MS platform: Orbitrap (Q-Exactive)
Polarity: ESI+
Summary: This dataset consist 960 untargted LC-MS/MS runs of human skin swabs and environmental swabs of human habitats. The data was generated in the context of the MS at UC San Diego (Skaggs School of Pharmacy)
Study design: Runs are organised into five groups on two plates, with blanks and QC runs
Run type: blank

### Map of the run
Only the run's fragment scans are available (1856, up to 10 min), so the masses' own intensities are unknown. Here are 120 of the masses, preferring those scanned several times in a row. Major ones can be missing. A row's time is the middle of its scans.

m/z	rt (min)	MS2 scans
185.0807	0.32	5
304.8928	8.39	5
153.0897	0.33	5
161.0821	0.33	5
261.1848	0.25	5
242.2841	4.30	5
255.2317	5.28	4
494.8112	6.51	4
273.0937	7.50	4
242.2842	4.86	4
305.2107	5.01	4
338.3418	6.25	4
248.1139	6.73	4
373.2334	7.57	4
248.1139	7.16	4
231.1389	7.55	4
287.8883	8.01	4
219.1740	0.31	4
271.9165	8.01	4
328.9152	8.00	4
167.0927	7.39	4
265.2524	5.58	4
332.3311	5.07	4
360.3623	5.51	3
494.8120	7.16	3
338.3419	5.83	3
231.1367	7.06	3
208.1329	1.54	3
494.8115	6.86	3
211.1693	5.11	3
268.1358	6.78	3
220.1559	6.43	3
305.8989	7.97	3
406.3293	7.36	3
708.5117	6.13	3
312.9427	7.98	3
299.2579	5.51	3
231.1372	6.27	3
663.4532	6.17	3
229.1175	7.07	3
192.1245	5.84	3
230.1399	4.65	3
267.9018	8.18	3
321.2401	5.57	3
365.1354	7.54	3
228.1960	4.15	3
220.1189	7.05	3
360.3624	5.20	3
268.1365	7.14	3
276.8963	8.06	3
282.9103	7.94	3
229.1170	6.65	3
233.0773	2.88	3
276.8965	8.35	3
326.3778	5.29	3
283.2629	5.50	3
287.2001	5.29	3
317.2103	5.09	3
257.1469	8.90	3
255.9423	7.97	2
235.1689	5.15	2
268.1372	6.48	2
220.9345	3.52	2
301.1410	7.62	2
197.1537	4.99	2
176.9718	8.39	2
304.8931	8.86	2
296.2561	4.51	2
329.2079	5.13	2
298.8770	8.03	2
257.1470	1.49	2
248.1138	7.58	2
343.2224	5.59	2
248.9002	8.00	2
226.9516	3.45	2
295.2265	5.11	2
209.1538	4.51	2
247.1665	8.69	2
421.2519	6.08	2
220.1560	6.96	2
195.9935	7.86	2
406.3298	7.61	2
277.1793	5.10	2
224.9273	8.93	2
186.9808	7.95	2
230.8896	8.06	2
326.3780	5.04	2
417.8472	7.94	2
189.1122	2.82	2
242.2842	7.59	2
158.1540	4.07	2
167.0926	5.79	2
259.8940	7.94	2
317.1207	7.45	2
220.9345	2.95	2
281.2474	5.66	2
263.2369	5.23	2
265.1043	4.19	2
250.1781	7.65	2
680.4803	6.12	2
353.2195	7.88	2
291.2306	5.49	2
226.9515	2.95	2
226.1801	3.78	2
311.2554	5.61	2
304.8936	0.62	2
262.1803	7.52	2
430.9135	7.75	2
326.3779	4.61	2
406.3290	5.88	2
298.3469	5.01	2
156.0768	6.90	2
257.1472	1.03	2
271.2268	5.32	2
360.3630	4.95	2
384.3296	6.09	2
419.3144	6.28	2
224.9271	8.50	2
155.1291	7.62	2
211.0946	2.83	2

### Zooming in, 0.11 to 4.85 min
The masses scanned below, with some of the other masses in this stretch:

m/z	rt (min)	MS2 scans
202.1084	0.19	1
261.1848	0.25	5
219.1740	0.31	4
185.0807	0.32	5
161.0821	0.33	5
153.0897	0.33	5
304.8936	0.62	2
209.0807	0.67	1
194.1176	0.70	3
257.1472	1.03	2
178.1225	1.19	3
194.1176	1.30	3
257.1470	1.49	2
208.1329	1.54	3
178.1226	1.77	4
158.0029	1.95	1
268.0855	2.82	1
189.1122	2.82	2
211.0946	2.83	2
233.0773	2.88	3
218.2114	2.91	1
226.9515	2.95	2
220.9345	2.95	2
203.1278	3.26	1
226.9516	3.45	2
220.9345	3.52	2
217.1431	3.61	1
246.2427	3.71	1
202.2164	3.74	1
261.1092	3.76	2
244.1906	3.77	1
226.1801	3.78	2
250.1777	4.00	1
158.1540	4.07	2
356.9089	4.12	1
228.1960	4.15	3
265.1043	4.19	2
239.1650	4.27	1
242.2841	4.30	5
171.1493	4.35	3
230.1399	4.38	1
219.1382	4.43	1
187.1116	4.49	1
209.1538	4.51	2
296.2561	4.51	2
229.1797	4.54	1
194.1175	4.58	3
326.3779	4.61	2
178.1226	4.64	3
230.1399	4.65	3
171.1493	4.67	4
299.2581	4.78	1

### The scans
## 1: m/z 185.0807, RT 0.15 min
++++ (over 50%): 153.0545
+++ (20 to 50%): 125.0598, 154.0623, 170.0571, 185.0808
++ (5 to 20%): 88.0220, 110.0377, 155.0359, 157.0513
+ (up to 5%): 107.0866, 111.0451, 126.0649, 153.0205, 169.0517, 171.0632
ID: Ion C9H13O4+, likely [M+H]+ of C9H12O4; structure open. Likely class: Phenols.
Annotated peaks: m/z 125.0598 C7H9O2+ (C2H4O2 lost); m/z 153.0545 C8H9O3+ (CH4O lost); m/z 154.0623 C8H10O3+•; m/z 170.0571 C8H10O4+•; m/z 185.0808 precursor

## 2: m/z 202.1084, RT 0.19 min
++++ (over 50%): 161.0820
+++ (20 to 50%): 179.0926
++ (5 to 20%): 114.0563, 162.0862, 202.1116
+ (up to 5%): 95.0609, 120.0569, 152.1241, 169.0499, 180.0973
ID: The ion is C10H12N5+.
Annotated peaks: m/z 161.0820 C8H9N4+ (C2H3N lost); m/z 202.1116 precursor

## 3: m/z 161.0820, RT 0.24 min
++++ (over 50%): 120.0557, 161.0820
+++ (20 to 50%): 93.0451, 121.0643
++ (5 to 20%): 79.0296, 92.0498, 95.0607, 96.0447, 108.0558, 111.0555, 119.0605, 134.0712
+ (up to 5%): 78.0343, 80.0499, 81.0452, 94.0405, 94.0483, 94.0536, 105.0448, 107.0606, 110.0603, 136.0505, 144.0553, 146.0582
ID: The ion is C8H9N4+.
Annotated peaks: m/z 79.0296 C4H3N2+ (C4H6N2 lost); m/z 92.0498 C6H6N+ (C2H3N3 lost); m/z 93.0451 C5H5N2+ (C3H4N2 lost); m/z 94.0405 C4H4N3+ (C4H5N lost); m/z 95.0607 C5H7N2+ (C3H2N2 lost); m/z 107.0606 C6H7N2+ (C2H2N2 lost); m/z 108.0558 C5H6N3+ (C3H3N lost); m/z 119.0605 C7H7N2+ (CH2N2 lost); m/z 120.0557 C6H6N3+ (C2H3N lost); m/z 121.0643 C6H7N3+•; m/z 134.0712 C7H8N3+ (HCN lost); m/z 161.0820 precursor

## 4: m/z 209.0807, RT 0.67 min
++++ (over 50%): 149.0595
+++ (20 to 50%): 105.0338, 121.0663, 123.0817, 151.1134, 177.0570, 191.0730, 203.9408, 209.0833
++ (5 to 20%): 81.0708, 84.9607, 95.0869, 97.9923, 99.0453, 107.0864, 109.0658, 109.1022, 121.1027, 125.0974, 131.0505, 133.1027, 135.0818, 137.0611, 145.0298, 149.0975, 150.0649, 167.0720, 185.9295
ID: The ion is C11H13O4+.
Annotated peaks: m/z 81.0708 C6H9+; m/z 99.0453 C5H7O2+; m/z 105.0338 C7H5O+; m/z 107.0864 C8H11+; m/z 109.0658 C7H9O+; m/z 109.1022 C8H13+ (C3O4 lost); m/z 123.0817 C8H11O+ (C3H2O3 lost); m/z 125.0974 C8H13O+ (C3O3 lost); m/z 131.0505 C9H7O+ (C2H6O3 lost); m/z 135.0818 C9H11O+ (C2H2O3 lost); m/z 137.0611 C8H9O2+ (C3H4O2 lost); m/z 145.0298 C9H5O2+; m/z 149.0595 C9H9O2+ (C2H4O2 lost); m/z 209.0833 precursor

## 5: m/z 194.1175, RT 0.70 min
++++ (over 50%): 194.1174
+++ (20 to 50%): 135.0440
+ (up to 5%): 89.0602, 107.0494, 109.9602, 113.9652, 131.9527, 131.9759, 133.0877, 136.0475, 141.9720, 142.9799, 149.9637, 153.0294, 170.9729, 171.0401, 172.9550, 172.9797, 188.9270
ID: The ion is C11H16NO2+.
Annotated peaks: m/z 107.0494 C7H7O+ (C4H9NO lost); m/z 135.0440 C8H7O2+ (C3H9N lost); m/z 194.1174 precursor

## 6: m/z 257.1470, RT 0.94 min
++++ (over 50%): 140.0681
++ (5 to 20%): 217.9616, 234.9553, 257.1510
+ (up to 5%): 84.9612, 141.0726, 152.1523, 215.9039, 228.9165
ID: The ion is C10H22N2NaO4+. Likely class: Carboxylic acids and derivatives.
Annotated peaks: m/z 140.0681 C5H11NNaO2+; m/z 257.1510 precursor

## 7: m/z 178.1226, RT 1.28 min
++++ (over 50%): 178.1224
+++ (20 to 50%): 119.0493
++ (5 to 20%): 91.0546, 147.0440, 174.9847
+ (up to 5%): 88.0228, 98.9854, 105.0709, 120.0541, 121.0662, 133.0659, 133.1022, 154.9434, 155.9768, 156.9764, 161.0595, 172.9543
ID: The ion is C11H16NO+.
Annotated peaks: m/z 91.0546 C7H7+ (C4H9NO lost); m/z 119.0493 C8H7O+ (C3H9N lost); m/z 178.1224 precursor

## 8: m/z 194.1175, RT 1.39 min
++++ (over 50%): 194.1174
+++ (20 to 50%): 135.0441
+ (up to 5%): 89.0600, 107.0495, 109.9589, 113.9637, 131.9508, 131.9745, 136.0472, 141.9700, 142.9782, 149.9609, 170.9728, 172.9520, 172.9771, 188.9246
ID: The ion is C11H16NO2+.
Annotated peaks: m/z 107.0495 C7H7O+ (C4H9NO lost); m/z 135.0441 C8H7O2+ (C3H9N lost); m/z 194.1174 precursor

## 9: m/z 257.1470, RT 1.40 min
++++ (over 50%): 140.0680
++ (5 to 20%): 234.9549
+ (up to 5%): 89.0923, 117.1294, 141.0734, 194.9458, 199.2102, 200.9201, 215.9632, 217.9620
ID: The ion is C10H22N2NaO4+. Likely class: Carboxylic acids and derivatives.
Annotated peaks: m/z 140.0680 C5H11NNaO2+

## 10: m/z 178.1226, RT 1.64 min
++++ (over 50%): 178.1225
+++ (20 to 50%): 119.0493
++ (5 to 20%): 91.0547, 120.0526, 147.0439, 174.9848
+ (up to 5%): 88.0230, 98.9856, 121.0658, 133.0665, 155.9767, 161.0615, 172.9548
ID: The ion is C11H16NO+.
Annotated peaks: m/z 91.0547 C7H7+ (C4H9NO lost); m/z 119.0493 C8H7O+ (C3H9N lost); m/z 178.1225 precursor

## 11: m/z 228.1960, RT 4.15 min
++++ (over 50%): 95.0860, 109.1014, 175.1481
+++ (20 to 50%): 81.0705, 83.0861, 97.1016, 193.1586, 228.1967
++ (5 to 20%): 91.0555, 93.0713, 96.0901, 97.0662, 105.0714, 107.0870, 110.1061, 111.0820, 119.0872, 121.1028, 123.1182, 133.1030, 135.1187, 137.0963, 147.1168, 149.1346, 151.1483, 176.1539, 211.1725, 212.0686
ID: The ion is C13H26NO2+. Likely class: Fatty Acyls.
Annotated peaks: m/z 81.0705 C6H9+; m/z 83.0861 C6H11+; m/z 91.0555 C7H7+; m/z 95.0860 C7H11+; m/z 97.1016 C7H13+; m/z 109.1014 C8H13+; m/z 123.1182 C9H15+; m/z 147.1168 C11H15+; m/z 151.1483 C11H19+ (C2H7NO2 lost); m/z 175.1481 C13H19+ (2 H2O + NH3 lost); m/z 193.1586 C13H21O+ (H2O + NH3 lost); m/z 228.1967 precursor

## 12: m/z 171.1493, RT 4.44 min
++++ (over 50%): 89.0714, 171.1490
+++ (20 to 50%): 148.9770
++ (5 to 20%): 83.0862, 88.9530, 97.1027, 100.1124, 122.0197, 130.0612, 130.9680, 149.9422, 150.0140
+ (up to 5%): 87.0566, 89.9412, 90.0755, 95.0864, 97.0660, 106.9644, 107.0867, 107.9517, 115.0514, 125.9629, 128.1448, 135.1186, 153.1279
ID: Ion C9H19N2O+, likely [M+H]+ of C9H18N2O; structure open.
Structure candidates for C9H18N2O [M+H]+, most likely first: 13% 1-Cyclohexyl-3-ethylurea, CCNC(=O)NC1CCCCC1; 87% other
Annotated peaks: m/z 83.0862 C6H11+ (C3H8N2O lost); m/z 89.0714 C3H9N2O+ (C6H10 lost); m/z 100.1124 C6H14N+ (C3H5NO lost); m/z 128.1448 C8H18N+ (HNCO lost); m/z 171.1490 precursor

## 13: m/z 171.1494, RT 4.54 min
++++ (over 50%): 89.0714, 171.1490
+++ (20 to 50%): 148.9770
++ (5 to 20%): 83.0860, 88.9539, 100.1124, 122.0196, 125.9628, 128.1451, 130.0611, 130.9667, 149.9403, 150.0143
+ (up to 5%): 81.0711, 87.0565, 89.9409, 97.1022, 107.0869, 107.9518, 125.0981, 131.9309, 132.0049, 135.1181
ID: Ion C9H19N2O+, likely [M+H]+ of C9H18N2O; structure open.
Structure candidates for C9H18N2O [M+H]+, most likely first: 13% 1-Cyclohexyl-3-ethylurea, CCNC(=O)NC1CCCCC1; 87% other
Annotated peaks: m/z 83.0860 C6H11+ (C3H8N2O lost); m/z 89.0714 C3H9N2O+ (C6H10 lost); m/z 97.1022 C7H13+ (C2H6N2O lost); m/z 100.1124 C6H14N+ (C3H5NO lost); m/z 171.1490 precursor

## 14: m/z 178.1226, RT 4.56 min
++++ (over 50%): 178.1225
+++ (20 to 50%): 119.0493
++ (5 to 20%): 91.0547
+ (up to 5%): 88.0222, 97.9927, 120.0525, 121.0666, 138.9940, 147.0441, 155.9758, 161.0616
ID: The ion is C11H16NO+.
Annotated peaks: m/z 91.0547 C7H7+ (C4H9NO lost); m/z 119.0493 C8H7O+ (C3H9N lost); m/z 178.1225 precursor

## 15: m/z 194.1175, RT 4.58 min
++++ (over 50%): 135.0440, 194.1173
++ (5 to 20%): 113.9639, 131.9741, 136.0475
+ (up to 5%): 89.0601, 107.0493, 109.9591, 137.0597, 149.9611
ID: The ion is C11H16NO2+.
Annotated peaks: m/z 107.0493 C7H7O+ (C4H9NO lost); m/z 135.0440 C8H7O2+ (C3H9N lost); m/z 194.1173 precursor

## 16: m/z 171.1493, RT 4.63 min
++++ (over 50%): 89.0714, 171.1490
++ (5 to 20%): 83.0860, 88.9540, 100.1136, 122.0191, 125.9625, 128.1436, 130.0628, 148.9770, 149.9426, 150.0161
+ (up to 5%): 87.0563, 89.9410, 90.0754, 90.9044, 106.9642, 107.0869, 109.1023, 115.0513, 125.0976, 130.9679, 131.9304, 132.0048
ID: Ion C9H19N2O+, likely [M+H]+ of C9H18N2O; structure open.
Structure candidates for C9H18N2O [M+H]+, most likely first: 13% 1-Cyclohexyl-3-ethylurea, CCNC(=O)NC1CCCCC1; 87% other
Annotated peaks: m/z 83.0860 C6H11+ (C3H8N2O lost); m/z 89.0714 C3H9N2O+ (C6H10 lost); m/z 128.1436 C8H18N+ (HNCO lost); m/z 171.1490 precursor

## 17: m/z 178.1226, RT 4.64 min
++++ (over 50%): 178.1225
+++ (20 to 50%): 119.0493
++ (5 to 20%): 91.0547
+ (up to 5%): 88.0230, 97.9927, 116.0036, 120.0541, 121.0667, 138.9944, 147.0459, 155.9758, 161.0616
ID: The ion is C11H16NO+.
Annotated peaks: m/z 91.0547 C7H7+ (C4H9NO lost); m/z 119.0493 C8H7O+ (C3H9N lost); m/z 178.1225 precursor

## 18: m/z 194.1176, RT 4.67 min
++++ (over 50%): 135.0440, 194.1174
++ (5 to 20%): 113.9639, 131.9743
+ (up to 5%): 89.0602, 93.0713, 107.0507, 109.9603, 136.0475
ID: The ion is C11H16NO2+.
Annotated peaks: m/z 135.0440 C8H7O2+ (C3H9N lost); m/z 194.1174 precursor

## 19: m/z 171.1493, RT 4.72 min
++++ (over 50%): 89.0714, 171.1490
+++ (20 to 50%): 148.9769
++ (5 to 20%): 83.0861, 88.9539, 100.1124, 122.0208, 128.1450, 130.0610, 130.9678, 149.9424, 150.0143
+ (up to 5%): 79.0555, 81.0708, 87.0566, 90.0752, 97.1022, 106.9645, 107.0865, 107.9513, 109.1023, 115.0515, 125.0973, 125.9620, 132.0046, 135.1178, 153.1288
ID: Ion C9H19N2O+, likely [M+H]+ of C9H18N2O; structure open.
Structure candidates for C9H18N2O [M+H]+, most likely first: 13% 1-Cyclohexyl-3-ethylurea, CCNC(=O)NC1CCCCC1; 87% other
Annotated peaks: m/z 83.0861 C6H11+ (C3H8N2O lost); m/z 89.0714 C3H9N2O+ (C6H10 lost); m/z 97.1022 C7H13+ (C2H6N2O lost); m/z 100.1124 C6H14N+ (C3H5NO lost); m/z 171.1490 precursor

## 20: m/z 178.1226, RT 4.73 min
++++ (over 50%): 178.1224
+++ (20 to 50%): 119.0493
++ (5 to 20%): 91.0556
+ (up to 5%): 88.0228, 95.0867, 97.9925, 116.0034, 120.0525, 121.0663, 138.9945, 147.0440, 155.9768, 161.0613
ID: The ion is C11H16NO+.
Annotated peaks: m/z 119.0493 C8H7O+ (C3H9N lost); m/z 178.1224 precursor

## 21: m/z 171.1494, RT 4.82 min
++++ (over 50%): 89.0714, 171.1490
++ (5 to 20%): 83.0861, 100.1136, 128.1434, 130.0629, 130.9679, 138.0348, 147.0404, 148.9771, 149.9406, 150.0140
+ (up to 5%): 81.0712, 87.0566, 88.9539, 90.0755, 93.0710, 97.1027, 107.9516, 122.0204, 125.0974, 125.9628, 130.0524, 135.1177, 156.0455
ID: Ion C9H19N2O+, likely [M+H]+ of C9H18N2O; structure open.
Structure candidates for C9H18N2O [M+H]+, most likely first: 13% 1-Cyclohexyl-3-ethylurea, CCNC(=O)NC1CCCCC1; 87% other
Annotated peaks: m/z 83.0861 C6H11+ (C3H8N2O lost); m/z 89.0714 C3H9N2O+ (C6H10 lost); m/z 128.1434 C8H18N+ (HNCO lost); m/z 171.1490 precursor

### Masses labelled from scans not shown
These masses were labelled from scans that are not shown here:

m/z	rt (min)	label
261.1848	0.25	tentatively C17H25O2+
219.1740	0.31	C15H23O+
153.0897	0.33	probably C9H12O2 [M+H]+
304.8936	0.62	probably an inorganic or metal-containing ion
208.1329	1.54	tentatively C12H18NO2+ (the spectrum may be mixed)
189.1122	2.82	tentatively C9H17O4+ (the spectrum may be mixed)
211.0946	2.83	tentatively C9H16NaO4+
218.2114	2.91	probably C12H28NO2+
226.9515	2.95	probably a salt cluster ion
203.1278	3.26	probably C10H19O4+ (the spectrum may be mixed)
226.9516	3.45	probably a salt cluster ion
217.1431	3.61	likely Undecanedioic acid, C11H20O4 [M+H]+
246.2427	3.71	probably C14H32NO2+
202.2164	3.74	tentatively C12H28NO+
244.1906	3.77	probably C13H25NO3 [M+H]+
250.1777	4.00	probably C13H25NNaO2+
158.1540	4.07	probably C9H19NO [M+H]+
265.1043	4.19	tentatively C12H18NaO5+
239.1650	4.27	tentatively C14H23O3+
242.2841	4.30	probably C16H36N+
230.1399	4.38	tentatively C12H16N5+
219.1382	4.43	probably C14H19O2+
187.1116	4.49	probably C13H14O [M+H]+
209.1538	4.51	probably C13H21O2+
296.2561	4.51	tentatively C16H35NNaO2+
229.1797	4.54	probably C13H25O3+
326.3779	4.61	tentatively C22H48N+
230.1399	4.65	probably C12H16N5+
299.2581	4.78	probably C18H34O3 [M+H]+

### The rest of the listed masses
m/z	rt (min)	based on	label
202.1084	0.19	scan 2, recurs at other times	C10H12N5+ (perhaps background, or a peak's tail)
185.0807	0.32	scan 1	probably C9H12O4 [M+H]+
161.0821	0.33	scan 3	C8H9N4+
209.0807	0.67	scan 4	C11H13O4+
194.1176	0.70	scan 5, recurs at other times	C11H16NO2+ (perhaps background, or a peak's tail)
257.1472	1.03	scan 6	C10H22N2NaO4+
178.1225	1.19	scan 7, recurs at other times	C11H16NO+ (perhaps background, or a peak's tail)
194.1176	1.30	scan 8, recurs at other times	C11H16NO2+ (perhaps background, or a peak's tail)
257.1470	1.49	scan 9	C10H22N2NaO4+
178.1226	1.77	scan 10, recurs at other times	C11H16NO+ (perhaps background, or a peak's tail)
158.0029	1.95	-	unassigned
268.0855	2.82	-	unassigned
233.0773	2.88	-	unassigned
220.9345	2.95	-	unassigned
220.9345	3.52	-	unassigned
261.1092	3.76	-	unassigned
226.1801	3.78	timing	probably [M+H-H2O]+ of the molecule that gives 244.1906 (C13H25NO3)
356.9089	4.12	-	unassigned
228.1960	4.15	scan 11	C13H26NO2+
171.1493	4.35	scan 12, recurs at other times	probably C9H18N2O [M+H]+ (perhaps background, or a peak's tail)
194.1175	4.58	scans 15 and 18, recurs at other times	C11H16NO2+ (perhaps background, or a peak's tail)
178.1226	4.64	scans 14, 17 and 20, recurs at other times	C11H16NO+ (perhaps background, or a peak's tail)
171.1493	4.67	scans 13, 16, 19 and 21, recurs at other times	probably C9H18N2O [M+H]+ (perhaps background, or a peak's tail)

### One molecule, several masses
- At 3.77 min, 2 masses probably come from one molecule, C13H25NO3: 244.1906 [M+H]+ and 226.1801 [M+H-H2O]+.